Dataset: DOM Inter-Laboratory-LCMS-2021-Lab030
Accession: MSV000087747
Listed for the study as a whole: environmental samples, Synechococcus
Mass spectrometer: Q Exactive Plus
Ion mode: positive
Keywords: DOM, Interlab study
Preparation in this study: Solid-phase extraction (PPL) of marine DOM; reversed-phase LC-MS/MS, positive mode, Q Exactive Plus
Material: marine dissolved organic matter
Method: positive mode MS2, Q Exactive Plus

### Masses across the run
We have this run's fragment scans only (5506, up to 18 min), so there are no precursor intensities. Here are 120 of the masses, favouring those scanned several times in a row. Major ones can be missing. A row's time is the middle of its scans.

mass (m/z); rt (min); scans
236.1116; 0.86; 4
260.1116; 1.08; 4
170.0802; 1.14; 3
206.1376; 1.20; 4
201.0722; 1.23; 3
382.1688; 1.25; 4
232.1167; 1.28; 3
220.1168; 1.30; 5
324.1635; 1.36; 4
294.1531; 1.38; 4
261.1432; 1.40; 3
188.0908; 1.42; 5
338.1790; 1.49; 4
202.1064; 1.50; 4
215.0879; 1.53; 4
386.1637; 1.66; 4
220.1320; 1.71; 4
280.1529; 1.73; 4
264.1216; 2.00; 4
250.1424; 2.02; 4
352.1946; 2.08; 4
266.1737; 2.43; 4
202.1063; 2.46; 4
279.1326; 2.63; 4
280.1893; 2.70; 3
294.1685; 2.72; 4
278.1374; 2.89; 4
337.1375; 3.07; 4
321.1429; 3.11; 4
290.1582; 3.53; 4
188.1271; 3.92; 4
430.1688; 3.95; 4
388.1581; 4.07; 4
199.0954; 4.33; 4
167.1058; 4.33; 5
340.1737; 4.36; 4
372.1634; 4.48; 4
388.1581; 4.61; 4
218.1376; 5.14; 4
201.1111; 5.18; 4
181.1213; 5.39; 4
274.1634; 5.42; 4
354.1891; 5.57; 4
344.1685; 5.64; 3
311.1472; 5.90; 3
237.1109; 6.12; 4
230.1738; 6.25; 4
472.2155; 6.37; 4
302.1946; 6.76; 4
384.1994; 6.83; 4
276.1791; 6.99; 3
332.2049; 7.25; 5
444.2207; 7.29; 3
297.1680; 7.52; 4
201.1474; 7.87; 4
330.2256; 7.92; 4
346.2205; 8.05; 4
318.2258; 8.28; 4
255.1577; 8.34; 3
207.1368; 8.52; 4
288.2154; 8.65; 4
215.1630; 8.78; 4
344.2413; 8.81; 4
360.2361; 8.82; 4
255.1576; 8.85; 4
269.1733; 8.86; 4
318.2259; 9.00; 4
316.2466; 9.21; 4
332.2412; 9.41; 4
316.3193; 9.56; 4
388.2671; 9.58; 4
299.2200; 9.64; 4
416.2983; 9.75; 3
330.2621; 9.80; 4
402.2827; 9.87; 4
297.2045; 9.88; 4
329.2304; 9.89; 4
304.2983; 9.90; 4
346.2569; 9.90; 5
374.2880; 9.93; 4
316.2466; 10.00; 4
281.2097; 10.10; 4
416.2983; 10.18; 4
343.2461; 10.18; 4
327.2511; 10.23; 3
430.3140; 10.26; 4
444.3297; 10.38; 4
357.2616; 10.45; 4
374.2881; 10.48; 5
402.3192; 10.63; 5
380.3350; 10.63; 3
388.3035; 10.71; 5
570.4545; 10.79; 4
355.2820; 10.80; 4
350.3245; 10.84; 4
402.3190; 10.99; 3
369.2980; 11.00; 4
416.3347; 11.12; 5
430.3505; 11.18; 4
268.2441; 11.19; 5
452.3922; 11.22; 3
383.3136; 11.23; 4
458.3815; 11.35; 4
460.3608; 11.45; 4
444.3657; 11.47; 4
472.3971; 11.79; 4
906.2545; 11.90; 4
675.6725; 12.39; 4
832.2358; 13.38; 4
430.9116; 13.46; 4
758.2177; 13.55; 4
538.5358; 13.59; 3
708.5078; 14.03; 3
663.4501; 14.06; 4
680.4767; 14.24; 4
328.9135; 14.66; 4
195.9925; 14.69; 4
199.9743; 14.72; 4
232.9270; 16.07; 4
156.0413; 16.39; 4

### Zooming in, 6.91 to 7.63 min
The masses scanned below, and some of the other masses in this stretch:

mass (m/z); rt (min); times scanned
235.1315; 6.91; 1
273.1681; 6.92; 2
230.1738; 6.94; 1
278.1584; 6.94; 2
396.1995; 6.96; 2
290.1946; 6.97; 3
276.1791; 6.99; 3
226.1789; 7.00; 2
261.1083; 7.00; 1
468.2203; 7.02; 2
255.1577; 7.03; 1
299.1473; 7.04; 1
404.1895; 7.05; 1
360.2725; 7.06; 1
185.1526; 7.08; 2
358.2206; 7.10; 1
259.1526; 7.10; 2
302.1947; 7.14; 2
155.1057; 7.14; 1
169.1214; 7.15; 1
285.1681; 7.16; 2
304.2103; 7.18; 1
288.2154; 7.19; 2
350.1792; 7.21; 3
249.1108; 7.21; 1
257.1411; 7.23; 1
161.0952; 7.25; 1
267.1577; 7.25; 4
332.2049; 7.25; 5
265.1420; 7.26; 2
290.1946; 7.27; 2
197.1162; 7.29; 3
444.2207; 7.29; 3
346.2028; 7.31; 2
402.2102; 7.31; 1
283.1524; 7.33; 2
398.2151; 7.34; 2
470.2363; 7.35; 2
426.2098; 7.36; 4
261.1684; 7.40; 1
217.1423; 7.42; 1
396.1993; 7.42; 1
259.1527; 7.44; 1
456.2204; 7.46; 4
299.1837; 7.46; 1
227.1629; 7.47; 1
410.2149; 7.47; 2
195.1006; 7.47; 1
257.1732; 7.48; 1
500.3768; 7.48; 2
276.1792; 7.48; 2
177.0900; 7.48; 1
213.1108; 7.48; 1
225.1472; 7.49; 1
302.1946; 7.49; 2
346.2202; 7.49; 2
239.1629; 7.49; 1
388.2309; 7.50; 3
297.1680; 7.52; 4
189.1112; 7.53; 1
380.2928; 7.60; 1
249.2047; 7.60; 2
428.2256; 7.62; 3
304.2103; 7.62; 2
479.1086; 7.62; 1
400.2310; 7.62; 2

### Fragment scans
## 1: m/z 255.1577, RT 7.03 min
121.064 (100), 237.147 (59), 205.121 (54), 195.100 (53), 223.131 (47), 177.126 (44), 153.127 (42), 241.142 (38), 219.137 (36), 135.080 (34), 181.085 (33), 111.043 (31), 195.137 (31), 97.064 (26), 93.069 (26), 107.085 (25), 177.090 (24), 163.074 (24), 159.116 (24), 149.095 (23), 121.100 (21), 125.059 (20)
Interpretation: The ion is C14H23O4+.
Annotated peaks:
- 93.069 = C7H9+ loss of C7H14O4
- 97.064 = C6H9O+ loss of C8H14O3
- 107.085 = C8H11+ loss of C6H12O4
- 111.043 = C6H7O2+ loss of C8H16O2
- 121.064 = C8H9O+ loss of C6H14O3
- 121.100 = C9H13+ loss of C5H10O4
- 125.059 = C7H9O2+ loss of C7H14O2
- 135.080 = C9H11O+ loss of C5H12O3
- 149.095 = C10H13O+ loss of C4H10O3
- 153.127 = C10H17O+ loss of C4H6O3
- 159.116 = C12H15+
- 177.090 = C11H13O2+
- 177.126 = C12H17O+ loss of C2H6O3
- 181.085 = C10H13O3+ loss of C4H10O
- 195.100 = C11H15O3+ loss of C3H8O
- 195.137 = C12H19O2+ loss of C2H4O2
- 205.121 = C13H17O2+
- 219.137 = C14H19O2+ loss of 2 H2O
- 223.131 = C13H19O3+ loss of CH4O
- 237.147 = C14H21O3+ loss of H2O
- 241.142 = C13H21O4+ loss of CH2

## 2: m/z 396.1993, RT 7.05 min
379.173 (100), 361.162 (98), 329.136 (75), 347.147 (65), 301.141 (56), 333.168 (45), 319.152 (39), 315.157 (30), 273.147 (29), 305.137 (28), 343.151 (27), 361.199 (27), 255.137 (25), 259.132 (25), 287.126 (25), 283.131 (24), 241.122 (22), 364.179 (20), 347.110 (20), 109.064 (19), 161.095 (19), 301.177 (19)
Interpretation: The ion is C20H30NO7+.
Annotated peaks:
- 109.064 = C7H9O+
- 161.095 = C11H13O+
- 255.137 = C17H19O2+
- 259.132 = C16H19O3+ loss of C4H11NO4
- 273.147 = C17H21O3+ loss of C3H9NO4
- 283.131 = C18H19O3+
- 287.126 = C17H19O4+
- 301.141 = C18H21O4+
- 301.177 = C19H25O3+ loss of CH5NO4
- 305.137 = C17H21O5+ loss of C3H9NO2
- 315.157 = C19H23O4+
- 319.152 = C18H23O5+ loss of C2H7NO2
- 329.136 = C19H21O5+
- 333.168 = C19H25O5+ loss of CH5NO2
- 343.151 = C20H23O5+ loss of 2 H2O + NH3
- 347.147 = C19H23O6+
- 361.162 = C20H25O6+ loss of H2O + NH3
- 379.173 = C20H27O7+ loss of NH3

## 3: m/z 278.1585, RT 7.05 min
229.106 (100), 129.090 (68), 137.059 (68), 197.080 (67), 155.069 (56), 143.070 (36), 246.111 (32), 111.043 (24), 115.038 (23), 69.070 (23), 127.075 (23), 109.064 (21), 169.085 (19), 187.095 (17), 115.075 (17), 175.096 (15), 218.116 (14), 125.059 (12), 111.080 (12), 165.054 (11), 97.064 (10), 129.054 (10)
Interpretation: Likely formula C12H20O6 ([M+NH4]+, ion C12H24NO6+).
Annotated peaks:
- 69.070 = C5H9+
- 97.064 = C6H9O+ loss of C6H15NO5
- 109.064 = C7H9O+
- 111.043 = C6H7O2+
- 111.080 = C7H11O+ loss of C5H13NO5
- 115.038 = C5H7O3+ loss of C7H17NO3
- 115.075 = C6H11O2+ loss of C6H13NO4
- 125.059 = C7H9O2+
- 127.075 = C7H11O2+ loss of C5H13NO4
- 129.054 = C6H9O3+ loss of C6H15NO3
- 129.090 = C7H13O2+ loss of C5H11NO4
- 137.059 = C8H9O2+
- 143.070 = C7H11O3+ loss of C5H13NO3
- 165.054 = C9H9O3+
- 169.085 = C9H13O3+
- 175.096 = C8H15O4+ loss of C4H9NO2
- 187.095 = C9H15O4+ loss of C3H9NO2
- 197.080 = C10H13O4+
- 229.106 = C11H17O5+

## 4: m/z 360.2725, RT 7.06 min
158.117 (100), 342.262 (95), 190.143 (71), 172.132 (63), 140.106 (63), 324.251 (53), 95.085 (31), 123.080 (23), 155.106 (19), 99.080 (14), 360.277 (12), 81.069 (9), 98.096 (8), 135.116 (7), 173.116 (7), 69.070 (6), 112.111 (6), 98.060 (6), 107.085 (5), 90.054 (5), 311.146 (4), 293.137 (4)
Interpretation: Likely formula C19H37NO5 ([M+H]+, ion C19H38NO5+).
Annotated peaks:
- 69.070 = C5H9+
- 81.069 = C6H9+
- 90.054 = C3H8NO2+
- 95.085 = C7H11+
- 98.060 = C5H8NO+
- 98.096 = C6H12N+
- 99.080 = C6H11O+
- 107.085 = C8H11+
- 112.111 = C7H14N+
- 123.080 = C8H11O+
- 135.116 = C10H15+
- 140.106 = C8H14NO+
- 155.106 = C9H15O2+
- 158.117 = C8H16NO2+
- 172.132 = C9H18NO2+ loss of C10H20O3
- 173.116 = C9H17O3+ loss of C10H21NO2
- 190.143 = C9H20NO3+ loss of C10H18O2
- 324.251 = C19H34NO3+ loss of 2 H2O
- 342.262 = C19H36NO4+ loss of H2O

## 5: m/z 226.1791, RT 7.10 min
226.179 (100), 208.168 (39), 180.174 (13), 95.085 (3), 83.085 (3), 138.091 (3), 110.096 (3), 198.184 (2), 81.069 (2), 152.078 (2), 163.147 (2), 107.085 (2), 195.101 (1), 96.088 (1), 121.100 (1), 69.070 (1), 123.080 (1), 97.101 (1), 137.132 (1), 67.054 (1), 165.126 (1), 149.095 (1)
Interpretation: The ion is C13H24NO2+.
Annotated peaks:
- 81.069 = C6H9+ loss of C7H15NO2
- 83.085 = C6H11+ loss of C7H13NO2
- 95.085 = C7H11+ loss of C6H13NO2
- 110.096 = C7H12N+ loss of C6H12O2
- 138.091 = C8H12NO+ loss of C5H12O
- 163.147 = C12H19+ loss of CH5NO2
- 180.174 = C12H22N+ loss of CH2O2
- 198.184 = C12H24NO+ loss of CO
- 208.168 = C13H22NO+ loss of H2O
- 226.179 = C13H24NO2+ (precursor)

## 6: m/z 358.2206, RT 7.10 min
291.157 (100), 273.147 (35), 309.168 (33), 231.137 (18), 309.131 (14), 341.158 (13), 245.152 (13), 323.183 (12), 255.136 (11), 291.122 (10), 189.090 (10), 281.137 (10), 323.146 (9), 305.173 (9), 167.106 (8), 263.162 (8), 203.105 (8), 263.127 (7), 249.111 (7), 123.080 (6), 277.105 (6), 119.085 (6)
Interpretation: Likely formula C18H28O6 ([M+NH4]+, ion C18H32NO6+).
Annotated peaks:
- 119.085 = C9H11+
- 123.080 = C8H11O+
- 167.106 = C10H15O2+ loss of C8H17NO4
- 189.090 = C12H13O2+
- 231.137 = C15H19O2+
- 245.152 = C16H21O2+
- 255.136 = C17H19O2+
- 263.127 = C15H19O4+
- 263.162 = C16H23O3+
- 273.147 = C17H21O3+
- 281.137 = C15H21O5+
- 291.157 = C17H23O4+
- 305.173 = C18H25O4+ loss of 2 H2O + NH3
- 309.168 = C17H25O5+
- 323.183 = C18H27O5+ loss of H2O + NH3

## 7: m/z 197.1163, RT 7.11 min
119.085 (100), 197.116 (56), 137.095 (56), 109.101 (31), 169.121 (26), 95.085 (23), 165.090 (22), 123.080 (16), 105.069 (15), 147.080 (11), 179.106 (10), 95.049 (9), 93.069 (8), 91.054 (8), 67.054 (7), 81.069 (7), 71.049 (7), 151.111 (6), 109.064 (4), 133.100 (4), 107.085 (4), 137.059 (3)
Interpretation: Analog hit: Methyl jasmonate | CCC=CCC1C(=O)CCC1CC(=O)OC | [M+H]+ | delta -28.0313 | -C2H4. (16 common, 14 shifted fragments) That gives C11H16O3 ([M+H]+). The link is tentative.
Annotated peaks:
- 67.054 = C5H7+ loss of C6H10O3
- 81.069 = C6H9+ loss of C5H8O3
- 91.054 = C7H7+ loss of C4H10O3
- 93.069 = C7H9+ loss of C4H8O3
- 95.049 = C6H7O+ loss of C5H10O2
- 95.085 = C7H11+ loss of C4H6O3
- 105.069 = C8H9+ loss of C3H8O3
- 107.085 = C8H11+ loss of C3H6O3
- 109.064 = C7H9O+ loss of C4H8O2
- 109.101 = C8H13+ loss of C3H4O3
- 119.085 = C9H11+ loss of C2H6O3
- 123.080 = C8H11O+ loss of C3H6O2
- 133.100 = C10H13+ loss of CH2O2 + H2O
- 137.059 = C8H9O2+ loss of C3H8O
- 137.095 = C9H13O+ loss of C2H4O2
- 147.080 = C10H11O+
- 151.111 = C10H15O+ loss of CH2O2
- 165.090 = C10H13O2+ loss of CH4O
- 179.106 = C11H15O2+ loss of H2O
- 197.116 = C11H17O3+ (precursor)

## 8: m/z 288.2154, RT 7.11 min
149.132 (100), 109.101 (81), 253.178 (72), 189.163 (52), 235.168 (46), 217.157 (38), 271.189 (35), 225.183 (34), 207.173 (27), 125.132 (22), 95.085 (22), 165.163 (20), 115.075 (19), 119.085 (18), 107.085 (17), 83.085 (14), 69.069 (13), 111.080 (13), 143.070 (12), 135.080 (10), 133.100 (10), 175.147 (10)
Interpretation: Likely formula C15H26O4 ([M+NH4]+, ion C15H30NO4+).
Annotated peaks:
- 69.069 = C5H9+
- 83.085 = C6H11+
- 95.085 = C7H11+ loss of C8H19NO4
- 107.085 = C8H11+
- 109.101 = C8H13+ loss of C7H17NO4
- 111.080 = C7H11O+ loss of C8H19NO3
- 115.075 = C6H11O2+ loss of C9H19NO2
- 119.085 = C9H11+
- 125.132 = C9H17+ loss of C6H13NO4
- 133.100 = C10H13+
- 135.080 = C9H11O+
- 143.070 = C7H11O3+ loss of C8H19NO
- 149.132 = C11H17+
- 165.163 = C12H21+ loss of C3H9NO4
- 175.147 = C13H19+
- 189.163 = C14H21+
- 207.173 = C14H23O+
- 217.157 = C15H21O+
- 225.183 = C14H25O2+ loss of CH5NO2
- 235.168 = C15H23O2+ loss of 2 H2O + NH3
- 253.178 = C15H25O3+ loss of H2O + NH3
- 271.189 = C15H27O4+ loss of NH3

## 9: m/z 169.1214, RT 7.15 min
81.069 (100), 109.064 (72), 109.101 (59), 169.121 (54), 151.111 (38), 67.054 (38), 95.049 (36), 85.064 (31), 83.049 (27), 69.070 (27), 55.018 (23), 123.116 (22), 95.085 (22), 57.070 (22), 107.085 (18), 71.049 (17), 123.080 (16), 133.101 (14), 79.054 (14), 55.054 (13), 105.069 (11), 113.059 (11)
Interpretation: The ion is C10H17O2+.
Annotated peaks:
- 55.018 = C3H3O+ loss of C7H14O
- 55.054 = C4H7+ loss of C6H10O2
- 57.070 = C4H9+ loss of C6H8O2
- 67.054 = C5H7+ loss of C5H10O2
- 69.070 = C5H9+ loss of C5H8O2
- 71.049 = C4H7O+ loss of C6H10O
- 79.054 = C6H7+ loss of C4H10O2
- 81.069 = C6H9+ loss of C4H8O2
- 83.049 = C5H7O+ loss of C5H10O
- 85.064 = C5H9O+ loss of C5H8O
- 95.049 = C6H7O+ loss of C4H10O
- 95.085 = C7H11+ loss of C3H6O2
- 105.069 = C8H9+
- 107.085 = C8H11+ loss of C2H6O2
- 109.064 = C7H9O+ loss of C3H8O
- 109.101 = C8H13+ loss of C2H4O2
- 113.059 = C6H9O2+ loss of C4H8
- 123.080 = C8H11O+ loss of C2H6O
- 123.116 = C9H15+ loss of CH2O2
- 133.101 = C10H13+ loss of 2 H2O
- 151.111 = C10H15O+ loss of H2O
- 169.121 = C10H17O2+ (precursor)

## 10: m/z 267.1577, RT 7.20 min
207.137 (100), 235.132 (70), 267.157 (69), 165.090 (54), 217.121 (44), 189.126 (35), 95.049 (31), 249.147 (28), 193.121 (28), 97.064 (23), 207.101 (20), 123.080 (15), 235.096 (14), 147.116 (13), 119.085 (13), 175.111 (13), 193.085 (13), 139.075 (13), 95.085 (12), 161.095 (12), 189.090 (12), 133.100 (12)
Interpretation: The ion is C15H23O4+.
Annotated peaks:
- 95.049 = C6H7O+ loss of C9H16O3
- 95.085 = C7H11+ loss of C8H12O4
- 97.064 = C6H9O+ loss of C9H14O3
- 119.085 = C9H11+ loss of C6H12O4
- 123.080 = C8H11O+ loss of C7H12O3
- 133.100 = C10H13+ loss of C5H10O4
- 139.075 = C8H11O2+ loss of C7H12O2
- 147.116 = C11H15+ loss of C4H8O4
- 161.095 = C11H13O+ loss of C4H10O3
- 165.090 = C10H13O2+ loss of C5H10O2
- 175.111 = C12H15O+ loss of C3H8O3
- 189.090 = C12H13O2+
- 189.126 = C13H17O+ loss of C2H6O3
- 193.085 = C11H13O3+ loss of C4H10O
- 193.121 = C12H17O2+ loss of C3H6O2
- 207.101 = C12H15O3+ loss of C3H8O
- 207.137 = C13H19O2+ loss of C2H4O2
- 217.121 = C14H17O2+
- 235.132 = C14H19O3+ loss of CH4O
- 249.147 = C15H21O3+ loss of H2O
- 267.157 = C15H23O4+ (precursor)

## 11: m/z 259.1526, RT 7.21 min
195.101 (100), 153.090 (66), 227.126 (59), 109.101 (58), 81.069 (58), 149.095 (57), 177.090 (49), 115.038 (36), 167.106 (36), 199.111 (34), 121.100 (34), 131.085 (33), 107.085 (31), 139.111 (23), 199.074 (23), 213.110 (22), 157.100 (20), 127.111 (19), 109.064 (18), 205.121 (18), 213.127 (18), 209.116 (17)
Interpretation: Likely formula C13H22O5 ([M+H]+, ion C13H23O5+).
Annotated peaks:
- 81.069 = C6H9+ loss of C7H14O5
- 107.085 = C8H11+ loss of C5H12O5
- 109.064 = C7H9O+ loss of C6H14O4
- 109.101 = C8H13+ loss of C5H10O5
- 115.038 = C5H7O3+ loss of C8H16O2
- 121.100 = C9H13+ loss of C4H10O5
- 127.111 = C8H15O+ loss of C5H8O4
- 131.085 = C10H11+
- 139.111 = C9H15O+ loss of C4H8O4
- 149.095 = C10H13O+
- 153.090 = C9H13O2+ loss of C4H10O3
- 157.100 = C12H13+
- 167.106 = C10H15O2+ loss of C3H8O3
- 177.090 = C11H13O2+
- 195.101 = C11H15O3+
- 205.121 = C13H17O2+ loss of 3 H2O
- 209.116 = C12H17O3+
- 213.110 = C11H17O4+ loss of C2H6O
- 227.126 = C12H19O4+ loss of CH4O

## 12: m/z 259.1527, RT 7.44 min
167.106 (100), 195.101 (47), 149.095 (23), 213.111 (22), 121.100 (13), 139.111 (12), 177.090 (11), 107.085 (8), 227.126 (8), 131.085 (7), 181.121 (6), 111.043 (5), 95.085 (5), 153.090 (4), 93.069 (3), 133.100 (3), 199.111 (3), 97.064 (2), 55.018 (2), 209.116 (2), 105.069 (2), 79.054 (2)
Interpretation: Tentatively dimethyl 4-oxoundecanedioate, COC(=O)CCCCCCC(=O)CCC(=O)OC or a related isomer (C13H22O5, [M+H]+).
Annotated peaks:
- 95.085 = C7H11+ loss of C6H12O5
- 107.085 = C8H11+ loss of C5H12O5
- 111.043 = C6H7O2+ loss of C7H16O3
- 121.100 = C9H13+ loss of C4H10O5
- 131.085 = C10H11+
- 139.111 = C9H15O+ loss of C4H8O4
- 149.095 = C10H13O+
- 153.090 = C9H13O2+ loss of C4H10O3
- 167.106 = C10H15O2+ loss of C3H8O3
- 177.090 = C11H13O2+
- 181.121 = C11H17O2+ loss of C2H6O3
- 195.101 = C11H15O3+
- 213.111 = C11H17O4+ loss of C2H6O
- 227.126 = C12H19O4+ loss of CH4O
Ranked candidates for C13H22O5 [M+H]+:
- dimethyl 4-oxoundecanedioate, COC(=O)CCCCCCC(=O)CCC(=O)OC, p=0.14
- none of these, p=0.86

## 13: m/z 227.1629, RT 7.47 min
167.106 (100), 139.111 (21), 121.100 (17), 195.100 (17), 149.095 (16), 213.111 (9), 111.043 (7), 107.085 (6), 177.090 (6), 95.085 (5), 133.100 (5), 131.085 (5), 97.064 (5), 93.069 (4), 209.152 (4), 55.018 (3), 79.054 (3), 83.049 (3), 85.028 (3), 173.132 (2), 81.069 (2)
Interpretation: The ion is C13H23O3+.
Annotated peaks:
- 93.069 = C7H9+ loss of C6H14O3
- 95.085 = C7H11+ loss of C6H12O3
- 97.064 = C6H9O+ loss of C7H14O2
- 107.085 = C8H11+ loss of C5H12O3
- 111.043 = C6H7O2+ loss of C7H16O
- 121.100 = C9H13+ loss of C4H10O3
- 131.085 = C10H11+
- 133.100 = C10H13+
- 139.111 = C9H15O+ loss of C4H8O2
- 149.095 = C10H13O+
- 167.106 = C10H15O2+ loss of C3H8O

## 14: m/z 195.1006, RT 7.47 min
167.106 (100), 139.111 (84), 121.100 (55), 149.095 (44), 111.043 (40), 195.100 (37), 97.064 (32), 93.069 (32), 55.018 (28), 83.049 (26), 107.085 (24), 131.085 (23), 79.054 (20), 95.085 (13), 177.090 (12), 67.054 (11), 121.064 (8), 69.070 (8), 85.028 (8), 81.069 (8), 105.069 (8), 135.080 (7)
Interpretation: The ion is C11H15O3+.
Annotated peaks:
- 55.018 = C3H3O+ loss of C8H12O2
- 67.054 = C5H7+ loss of C6H8O3
- 69.070 = C5H9+ loss of C6H6O3
- 79.054 = C6H7+ loss of C5H8O3
- 81.069 = C6H9+ loss of C5H6O3
- 83.049 = C5H7O+ loss of C6H8O2
- 85.028 = C4H5O2+ loss of C7H10O
- 93.069 = C7H9+ loss of C4H6O3
- 95.085 = C7H11+ loss of C4H4O3
- 97.064 = C6H9O+ loss of C5H6O2
- 105.069 = C8H9+ loss of C3H6O3
- 107.085 = C8H11+ loss of C3H4O3
- 111.043 = C6H7O2+ loss of C5H8O
- 121.064 = C8H9O+ loss of C3H6O2
- 121.100 = C9H13+ loss of C2H2O3
- 131.085 = C10H11+ loss of CH2O2 + H2O
- 135.080 = C9H11O+ loss of C2H4O2
- 139.111 = C9H15O+ loss of C2O2
- 149.095 = C10H13O+ loss of CH2O2
- 167.106 = C10H15O2+ loss of CO
- 177.090 = C11H13O2+ loss of H2O
- 195.100 = C11H15O3+ (precursor)

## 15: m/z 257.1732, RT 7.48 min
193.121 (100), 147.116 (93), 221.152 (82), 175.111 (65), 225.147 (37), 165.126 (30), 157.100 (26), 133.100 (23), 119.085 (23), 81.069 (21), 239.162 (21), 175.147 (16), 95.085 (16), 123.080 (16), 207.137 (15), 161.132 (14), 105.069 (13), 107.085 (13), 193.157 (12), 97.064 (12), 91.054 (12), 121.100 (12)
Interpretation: The ion is C14H25O4+.
Annotated peaks:
- 81.069 = C6H9+ loss of C8H16O4
- 91.054 = C7H7+
- 95.085 = C7H11+ loss of C7H14O4
- 97.064 = C6H9O+ loss of C8H16O3
- 105.069 = C8H9+
- 107.085 = C8H11+ loss of C6H14O4
- 119.085 = C9H11+
- 121.100 = C9H13+ loss of C5H12O4
- 123.080 = C8H11O+ loss of C6H14O3
- 133.100 = C10H13+
- 147.116 = C11H15+
- 157.100 = C12H13+
- 161.132 = C12H17+
- 165.126 = C11H17O+ loss of C3H8O3
- 175.111 = C12H15O+
- 175.147 = C13H19+
- 193.121 = C12H17O2+
- 193.157 = C13H21O+ loss of CH2O2 + H2O
- 207.137 = C13H19O2+
- 221.152 = C14H21O2+ loss of 2 H2O
- 225.147 = C13H21O3+ loss of CH4O
- 239.162 = C14H23O3+ loss of H2O

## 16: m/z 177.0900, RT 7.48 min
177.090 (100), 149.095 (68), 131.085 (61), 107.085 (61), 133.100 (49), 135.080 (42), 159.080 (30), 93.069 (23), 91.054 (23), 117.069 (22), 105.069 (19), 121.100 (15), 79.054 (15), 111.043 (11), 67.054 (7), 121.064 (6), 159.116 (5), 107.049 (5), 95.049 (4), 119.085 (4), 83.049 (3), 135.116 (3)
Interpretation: The ion is C11H13O2+.
Annotated peaks:
- 67.054 = C5H7+ loss of C6H6O2
- 79.054 = C6H7+ loss of C5H6O2
- 83.049 = C5H7O+ loss of C6H6O
- 91.054 = C7H7+ loss of C4H6O2
- 93.069 = C7H9+ loss of C4H4O2
- 95.049 = C6H7O+ loss of C5H6O
- 105.069 = C8H9+ loss of C3H4O2
- 107.049 = C7H7O+ loss of C4H6O
- 107.085 = C8H11+ loss of C3H2O2
- 111.043 = C6H7O2+ loss of C5H6
- 117.069 = C9H9+ loss of C2H4O2
- 119.085 = C9H11+ loss of C2H2O2
- 121.064 = C8H9O+ loss of C3H4O
- 121.100 = C9H13+ loss of C2O2
- 131.085 = C10H11+ loss of CH2O2
- 133.100 = C10H13+ loss of CO2
- 135.080 = C9H11O+ loss of C2H2O
- 149.095 = C10H13O+ loss of CO
- 159.080 = C11H11O+ loss of H2O
- 177.090 = C11H13O2+ (precursor)

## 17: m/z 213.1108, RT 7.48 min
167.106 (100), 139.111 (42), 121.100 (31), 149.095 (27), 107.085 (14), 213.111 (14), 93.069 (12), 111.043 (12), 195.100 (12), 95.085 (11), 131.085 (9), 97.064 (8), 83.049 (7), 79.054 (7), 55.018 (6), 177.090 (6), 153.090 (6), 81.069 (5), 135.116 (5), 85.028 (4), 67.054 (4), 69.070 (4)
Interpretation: The ion is C11H17O4+.
Annotated peaks:
- 55.018 = C3H3O+ loss of C8H14O3
- 67.054 = C5H7+ loss of C6H10O4
- 79.054 = C6H7+ loss of C5H10O4
- 81.069 = C6H9+ loss of C5H8O4
- 83.049 = C5H7O+ loss of C6H10O3
- 85.028 = C4H5O2+ loss of C7H12O2
- 93.069 = C7H9+ loss of C4H8O4
- 95.085 = C7H11+ loss of C4H6O4
- 97.064 = C6H9O+ loss of C5H8O3
- 107.085 = C8H11+ loss of C3H6O4
- 111.043 = C6H7O2+ loss of C5H10O2
- 121.100 = C9H13+ loss of C2H4O4
- 131.085 = C10H11+
- 135.116 = C10H15+ loss of CH2O4
- 139.111 = C9H15O+ loss of C2H2O3
- 149.095 = C10H13O+ loss of CH2O2 + H2O
- 153.090 = C9H13O2+ loss of C2H4O2
- 167.106 = C10H15O2+ loss of CH2O2
- 177.090 = C11H13O2+ loss of 2 H2O
- 195.100 = C11H15O3+ loss of H2O
- 213.111 = C11H17O4+ (precursor)

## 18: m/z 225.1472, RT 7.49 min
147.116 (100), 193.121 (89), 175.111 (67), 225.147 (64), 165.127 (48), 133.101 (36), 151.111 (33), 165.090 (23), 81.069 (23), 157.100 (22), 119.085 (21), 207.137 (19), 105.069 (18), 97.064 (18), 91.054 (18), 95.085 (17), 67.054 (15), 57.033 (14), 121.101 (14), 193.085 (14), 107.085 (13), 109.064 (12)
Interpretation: The ion is C13H21O3+.
Annotated peaks:
- 57.033 = C3H5O+ loss of C10H16O2
- 67.054 = C5H7+ loss of C8H14O3
- 81.069 = C6H9+ loss of C7H12O3
- 91.054 = C7H7+ loss of C6H14O3
- 95.085 = C7H11+ loss of C6H10O3
- 97.064 = C6H9O+ loss of C7H12O2
- 105.069 = C8H9+ loss of C5H12O3
- 107.085 = C8H11+ loss of C5H10O3
- 109.064 = C7H9O+ loss of C6H12O2
- 119.085 = C9H11+ loss of C4H10O3
- 121.101 = C9H13+ loss of C4H8O3
- 133.101 = C10H13+ loss of C3H8O3
- 147.116 = C11H15+ loss of C2H6O3
- 151.111 = C10H15O+ loss of C3H6O2
- 157.100 = C12H13+
- 165.090 = C10H13O2+ loss of C3H8O
- 165.127 = C11H17O+ loss of C2H4O2
- 175.111 = C12H15O+
- 193.121 = C12H17O2+ loss of CH4O
- 207.137 = C13H19O2+ loss of H2O
- 225.147 = C13H21O3+ (precursor)

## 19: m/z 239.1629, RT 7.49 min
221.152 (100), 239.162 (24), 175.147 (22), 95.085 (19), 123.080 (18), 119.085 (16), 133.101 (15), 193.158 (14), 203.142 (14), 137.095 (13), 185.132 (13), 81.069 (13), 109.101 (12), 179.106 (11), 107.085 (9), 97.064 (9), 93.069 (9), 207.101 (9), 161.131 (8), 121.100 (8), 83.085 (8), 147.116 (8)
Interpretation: The ion is C14H23O3+.
Annotated peaks:
- 81.069 = C6H9+ loss of C8H14O3
- 83.085 = C6H11+ loss of C8H12O3
- 93.069 = C7H9+ loss of C7H14O3
- 95.085 = C7H11+ loss of C7H12O3
- 97.064 = C6H9O+ loss of C8H14O2
- 107.085 = C8H11+ loss of C6H12O3
- 109.101 = C8H13+ loss of C6H10O3
- 119.085 = C9H11+ loss of C5H12O3
- 121.100 = C9H13+ loss of C5H10O3
- 123.080 = C8H11O+ loss of C6H12O2
- 133.101 = C10H13+ loss of C4H10O3
- 137.095 = C9H13O+ loss of C5H10O2
- 147.116 = C11H15+ loss of C3H8O3
- 161.131 = C12H17+ loss of C2H6O3
- 175.147 = C13H19+ loss of CH2O2 + H2O
- 179.106 = C11H15O2+ loss of C3H8O
- 185.132 = C14H17+ loss of 3 H2O
- 193.158 = C13H21O+ loss of CH2O2
- 203.142 = C14H19O+ loss of 2 H2O
- 221.152 = C14H21O2+ loss of H2O
- 239.162 = C14H23O3+ (precursor)

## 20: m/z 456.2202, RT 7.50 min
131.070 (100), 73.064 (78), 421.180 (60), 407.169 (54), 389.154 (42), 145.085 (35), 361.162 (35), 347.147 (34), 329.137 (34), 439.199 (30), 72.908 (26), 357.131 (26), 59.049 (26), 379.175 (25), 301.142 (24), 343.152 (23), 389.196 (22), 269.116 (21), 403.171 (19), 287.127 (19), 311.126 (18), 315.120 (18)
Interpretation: Likely formula C22H30O9 ([M+NH4]+, ion C22H34NO9+).
Annotated peaks:
- 59.049 = C3H7O+
- 73.064 = C4H9O+
- 131.070 = C6H11O3+
- 145.085 = C7H13O3+
- 311.126 = C19H19O4+
- 329.137 = C19H21O5+
- 343.152 = C20H23O5+
- 347.147 = C19H23O6+
- 357.131 = C20H21O6+
- 361.162 = C20H25O6+

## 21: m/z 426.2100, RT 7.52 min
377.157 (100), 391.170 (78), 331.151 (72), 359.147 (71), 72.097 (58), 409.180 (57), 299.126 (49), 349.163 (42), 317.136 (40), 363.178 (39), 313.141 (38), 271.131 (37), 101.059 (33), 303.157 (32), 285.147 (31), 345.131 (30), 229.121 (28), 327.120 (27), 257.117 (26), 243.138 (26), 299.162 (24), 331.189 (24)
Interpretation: Likely formula C21H28O8 ([M+NH4]+, ion C21H32NO8+).
Annotated peaks:
- 101.059 = C5H9O2+
- 229.121 = C15H17O2+ loss of C6H15NO6
- 285.147 = C18H21O3+
- 299.126 = C18H19O4+
- 299.162 = C19H23O3+
- 303.157 = C18H23O4+ loss of C3H9NO4
- 313.141 = C19H21O4+
- 317.136 = C18H21O5+
- 327.120 = C19H19O5+
- 331.151 = C19H23O5+
- 331.189 = C20H27O4+ loss of CH5NO4
- 345.131 = C19H21O6+
- 349.163 = C19H25O6+ loss of C2H7NO2
- 359.147 = C20H23O6+
- 363.178 = C20H27O6+ loss of CH5NO2
- 377.157 = C20H25O7+

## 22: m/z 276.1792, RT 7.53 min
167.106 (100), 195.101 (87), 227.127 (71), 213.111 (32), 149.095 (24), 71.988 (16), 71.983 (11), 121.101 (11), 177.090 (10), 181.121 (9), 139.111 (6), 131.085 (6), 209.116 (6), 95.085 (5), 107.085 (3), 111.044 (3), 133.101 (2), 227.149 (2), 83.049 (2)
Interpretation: Comes out with scan 12, and together they fit one molecule, C13H22O5, as [M+H]+ there and [M+NH4]+ here. So this ion is probably C13H26NO5+.
Annotated peaks:
- 95.085 = C7H11+ loss of C6H15NO5
- 121.101 = C9H13+
- 131.085 = C10H11+
- 139.111 = C9H15O+ loss of C4H11NO4
- 149.095 = C10H13O+
- 167.106 = C10H15O2+
- 177.090 = C11H13O2+
- 181.121 = C11H17O2+
- 195.101 = C11H15O3+
- 209.116 = C12H17O3+
- 213.111 = C11H17O4+
- 227.127 = C12H19O4+
Ranked candidates for C13H22O5 [M+NH4]+:
- dimethyl 4-oxoundecanedioate, COC(=O)CCCCCCC(=O)CCC(=O)OC, p=0.43
- dimethyl 6-oxoundecanedioate, COC(=O)CCCCC(=O)CCCCC(=O)OC, p=0.09
- dimethyl 5-oxoundecanedioate, COC(=O)CCCCCC(=O)CCCC(=O)OC, p=0.06
- dimethyl 2-(4-oxobutyl)heptanedioate, COC(=O)CCCCC(CCCC=O)C(=O)OC, p=0.06
- none of these, p=0.36

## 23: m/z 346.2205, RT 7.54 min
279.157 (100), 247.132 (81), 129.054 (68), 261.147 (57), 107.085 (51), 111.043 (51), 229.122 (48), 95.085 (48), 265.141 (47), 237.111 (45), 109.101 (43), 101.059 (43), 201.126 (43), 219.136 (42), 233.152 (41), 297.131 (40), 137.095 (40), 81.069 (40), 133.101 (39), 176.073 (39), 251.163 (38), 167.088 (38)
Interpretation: The ion is C17H32NO6+.
Annotated peaks:
- 81.069 = C6H9+
- 95.085 = C7H11+
- 101.059 = C5H9O2+
- 107.085 = C8H11+
- 109.101 = C8H13+
- 111.043 = C6H7O2+
- 129.054 = C6H9O3+
- 133.101 = C10H13+
- 137.095 = C9H13O+
- 201.126 = C14H17O+
- 219.136 = C14H19O2+
- 229.122 = C15H17O2+
- 233.152 = C15H21O2+
- 247.132 = C15H19O3+
- 251.163 = C15H23O3+
- 261.147 = C16H21O3+
- 265.141 = C15H21O4+
- 279.157 = C16H23O4+

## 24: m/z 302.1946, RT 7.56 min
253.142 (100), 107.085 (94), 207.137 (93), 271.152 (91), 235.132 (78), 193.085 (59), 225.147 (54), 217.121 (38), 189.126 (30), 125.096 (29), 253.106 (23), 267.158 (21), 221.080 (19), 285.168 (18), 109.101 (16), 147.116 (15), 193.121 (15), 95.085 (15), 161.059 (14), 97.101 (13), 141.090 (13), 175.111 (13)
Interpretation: Likely formula C15H24O5 ([M+NH4]+, ion C15H28NO5+).
Annotated peaks:
- 95.085 = C7H11+
- 97.101 = C7H13+
- 107.085 = C8H11+ loss of C7H17NO5
- 109.101 = C8H13+ loss of C7H15NO5
- 125.096 = C8H13O+ loss of C7H15NO4
- 141.090 = C8H13O2+ loss of C7H15NO3
- 147.116 = C11H15+
- 161.059 = C10H9O2+
- 175.111 = C12H15O+
- 189.126 = C13H17O+
- 193.121 = C12H17O2+
- 207.137 = C13H19O2+
- 217.121 = C14H17O2+
- 225.147 = C13H21O3+ loss of C2H7NO2
- 235.132 = C14H19O3+
- 253.142 = C14H21O4+
- 267.158 = C15H23O4+ loss of H2O + NH3
- 271.152 = C14H23O5+ loss of CH5N
- 285.168 = C15H25O5+ loss of NH3

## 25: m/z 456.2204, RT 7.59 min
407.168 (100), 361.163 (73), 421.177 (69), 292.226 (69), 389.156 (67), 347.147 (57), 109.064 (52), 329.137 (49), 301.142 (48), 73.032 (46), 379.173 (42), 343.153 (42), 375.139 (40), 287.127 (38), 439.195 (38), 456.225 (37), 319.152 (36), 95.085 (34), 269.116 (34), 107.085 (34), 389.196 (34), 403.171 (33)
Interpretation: The ion is C22H34NO9+.
Annotated peaks:
- 95.085 = C7H11+
- 107.085 = C8H11+
- 109.064 = C7H9O+
- 292.226 = C18H30NO2+ loss of C4H4O7
- 319.152 = C18H23O5+ loss of C4H11NO4
- 329.137 = C19H21O5+
- 343.153 = C20H23O5+
- 347.147 = C19H23O6+
- 361.163 = C20H25O6+
- 379.173 = C20H27O7+ loss of C2H7NO2
- 407.168 = C21H27O8+
- 456.225 = C22H34NO9+ (precursor)

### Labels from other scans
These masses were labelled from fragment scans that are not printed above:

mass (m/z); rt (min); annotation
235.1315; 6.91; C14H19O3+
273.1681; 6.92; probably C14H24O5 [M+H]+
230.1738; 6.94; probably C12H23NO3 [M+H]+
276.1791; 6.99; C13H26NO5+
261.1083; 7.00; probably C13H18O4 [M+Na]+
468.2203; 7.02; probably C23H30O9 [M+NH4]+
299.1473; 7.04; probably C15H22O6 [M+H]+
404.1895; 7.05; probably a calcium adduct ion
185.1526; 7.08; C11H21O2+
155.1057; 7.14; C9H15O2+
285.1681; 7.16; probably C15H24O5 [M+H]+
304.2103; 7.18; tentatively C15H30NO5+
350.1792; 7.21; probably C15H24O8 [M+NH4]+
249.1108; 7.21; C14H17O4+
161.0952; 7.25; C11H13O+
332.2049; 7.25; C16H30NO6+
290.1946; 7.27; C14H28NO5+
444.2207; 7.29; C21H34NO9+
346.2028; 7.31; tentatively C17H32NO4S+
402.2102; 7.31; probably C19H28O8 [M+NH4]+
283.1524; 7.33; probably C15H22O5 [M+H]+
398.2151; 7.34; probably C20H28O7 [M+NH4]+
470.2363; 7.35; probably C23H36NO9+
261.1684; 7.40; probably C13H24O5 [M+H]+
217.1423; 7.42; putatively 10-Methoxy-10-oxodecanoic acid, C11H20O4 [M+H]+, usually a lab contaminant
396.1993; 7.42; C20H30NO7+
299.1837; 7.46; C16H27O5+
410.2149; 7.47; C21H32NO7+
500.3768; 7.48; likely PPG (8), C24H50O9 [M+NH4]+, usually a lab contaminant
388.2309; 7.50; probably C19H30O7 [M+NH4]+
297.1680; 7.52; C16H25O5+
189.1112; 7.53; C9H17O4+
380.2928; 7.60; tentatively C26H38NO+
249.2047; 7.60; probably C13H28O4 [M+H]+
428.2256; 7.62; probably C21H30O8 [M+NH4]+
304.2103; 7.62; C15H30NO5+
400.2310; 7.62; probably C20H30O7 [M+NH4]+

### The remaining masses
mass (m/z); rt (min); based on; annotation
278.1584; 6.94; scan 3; probably C12H20O6 [M+NH4]+
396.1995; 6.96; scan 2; C20H30NO7+
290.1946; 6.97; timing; probably [M+NH4]+ of the molecule that gives 273.1681 (C14H24O5)
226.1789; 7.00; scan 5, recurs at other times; C13H24NO2+ (perhaps background, or a peak's tail)
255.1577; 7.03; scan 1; C14H23O4+
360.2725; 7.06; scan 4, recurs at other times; probably C19H37NO5 [M+H]+ (perhaps background, or a peak's tail)
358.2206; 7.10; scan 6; probably C18H28O6 [M+NH4]+
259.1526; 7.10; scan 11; probably C13H22O5 [M+H]+
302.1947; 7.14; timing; probably [M+NH4]+ of the molecule that gives 285.1681 (C15H24O5)
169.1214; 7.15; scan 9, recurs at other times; C10H17O2+ (perhaps background, or a peak's tail)
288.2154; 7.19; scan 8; probably C15H26O4 [M+NH4]+
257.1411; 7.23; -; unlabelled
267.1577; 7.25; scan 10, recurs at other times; C15H23O4+ (perhaps background, or a peak's tail)
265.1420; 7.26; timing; probably [M+H-H2O]+ of the molecule that gives 283.1524 (C15H22O5)
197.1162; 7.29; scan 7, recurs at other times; probably C11H16O3 [M+H]+ (perhaps background, or a peak's tail)
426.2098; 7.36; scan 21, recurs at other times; probably C21H28O8 [M+NH4]+ (perhaps background, or a peak's tail)
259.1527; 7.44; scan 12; tentatively dimethyl 4-oxoundecanedioate or an isomer, C13H22O5 [M+H]+
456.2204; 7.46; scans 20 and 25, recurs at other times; probably C22H30O9 [M+NH4]+ (perhaps background, or a peak's tail)
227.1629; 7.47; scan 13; C13H23O3+
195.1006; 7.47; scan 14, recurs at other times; C11H15O3+ (perhaps background, or a peak's tail)
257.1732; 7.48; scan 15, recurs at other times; C14H25O4+ (perhaps background, or a peak's tail)
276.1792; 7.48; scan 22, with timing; probably [M+NH4]+ of the molecule that gives 259.1527 (tentatively dimethyl 4-oxoundecanedioate or an isomer)
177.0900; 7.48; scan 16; C11H13O2+
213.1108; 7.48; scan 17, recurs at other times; C11H17O4+ (perhaps background, or a peak's tail)
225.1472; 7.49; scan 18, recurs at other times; C13H21O3+ (perhaps background, or a peak's tail)
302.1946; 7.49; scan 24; probably C15H24O5 [M+NH4]+
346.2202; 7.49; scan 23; C17H32NO6+
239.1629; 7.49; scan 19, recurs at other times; C14H23O3+ (perhaps background, or a peak's tail)
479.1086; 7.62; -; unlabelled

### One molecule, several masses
- At 6.92 min, 2 masses probably come from one molecule, C14H24O5: 273.1681 [M+H]+ and 290.1946 [M+NH4]+.
- At 7.16 min, 2 masses probably come from one molecule, C15H24O5: 285.1681 [M+H]+ and 302.1947 [M+NH4]+.
- At 7.33 min, 2 masses probably come from one molecule, C15H22O5: 283.1524 [M+H]+ and 265.1420 [M+H-H2O]+.
- At 7.44 min, 2 masses probably come from one molecule, tentatively dimethyl 4-oxoundecanedioate or an isomer (C13H22O5): 259.1527 [M+H]+ and 276.1792 [M+NH4]+.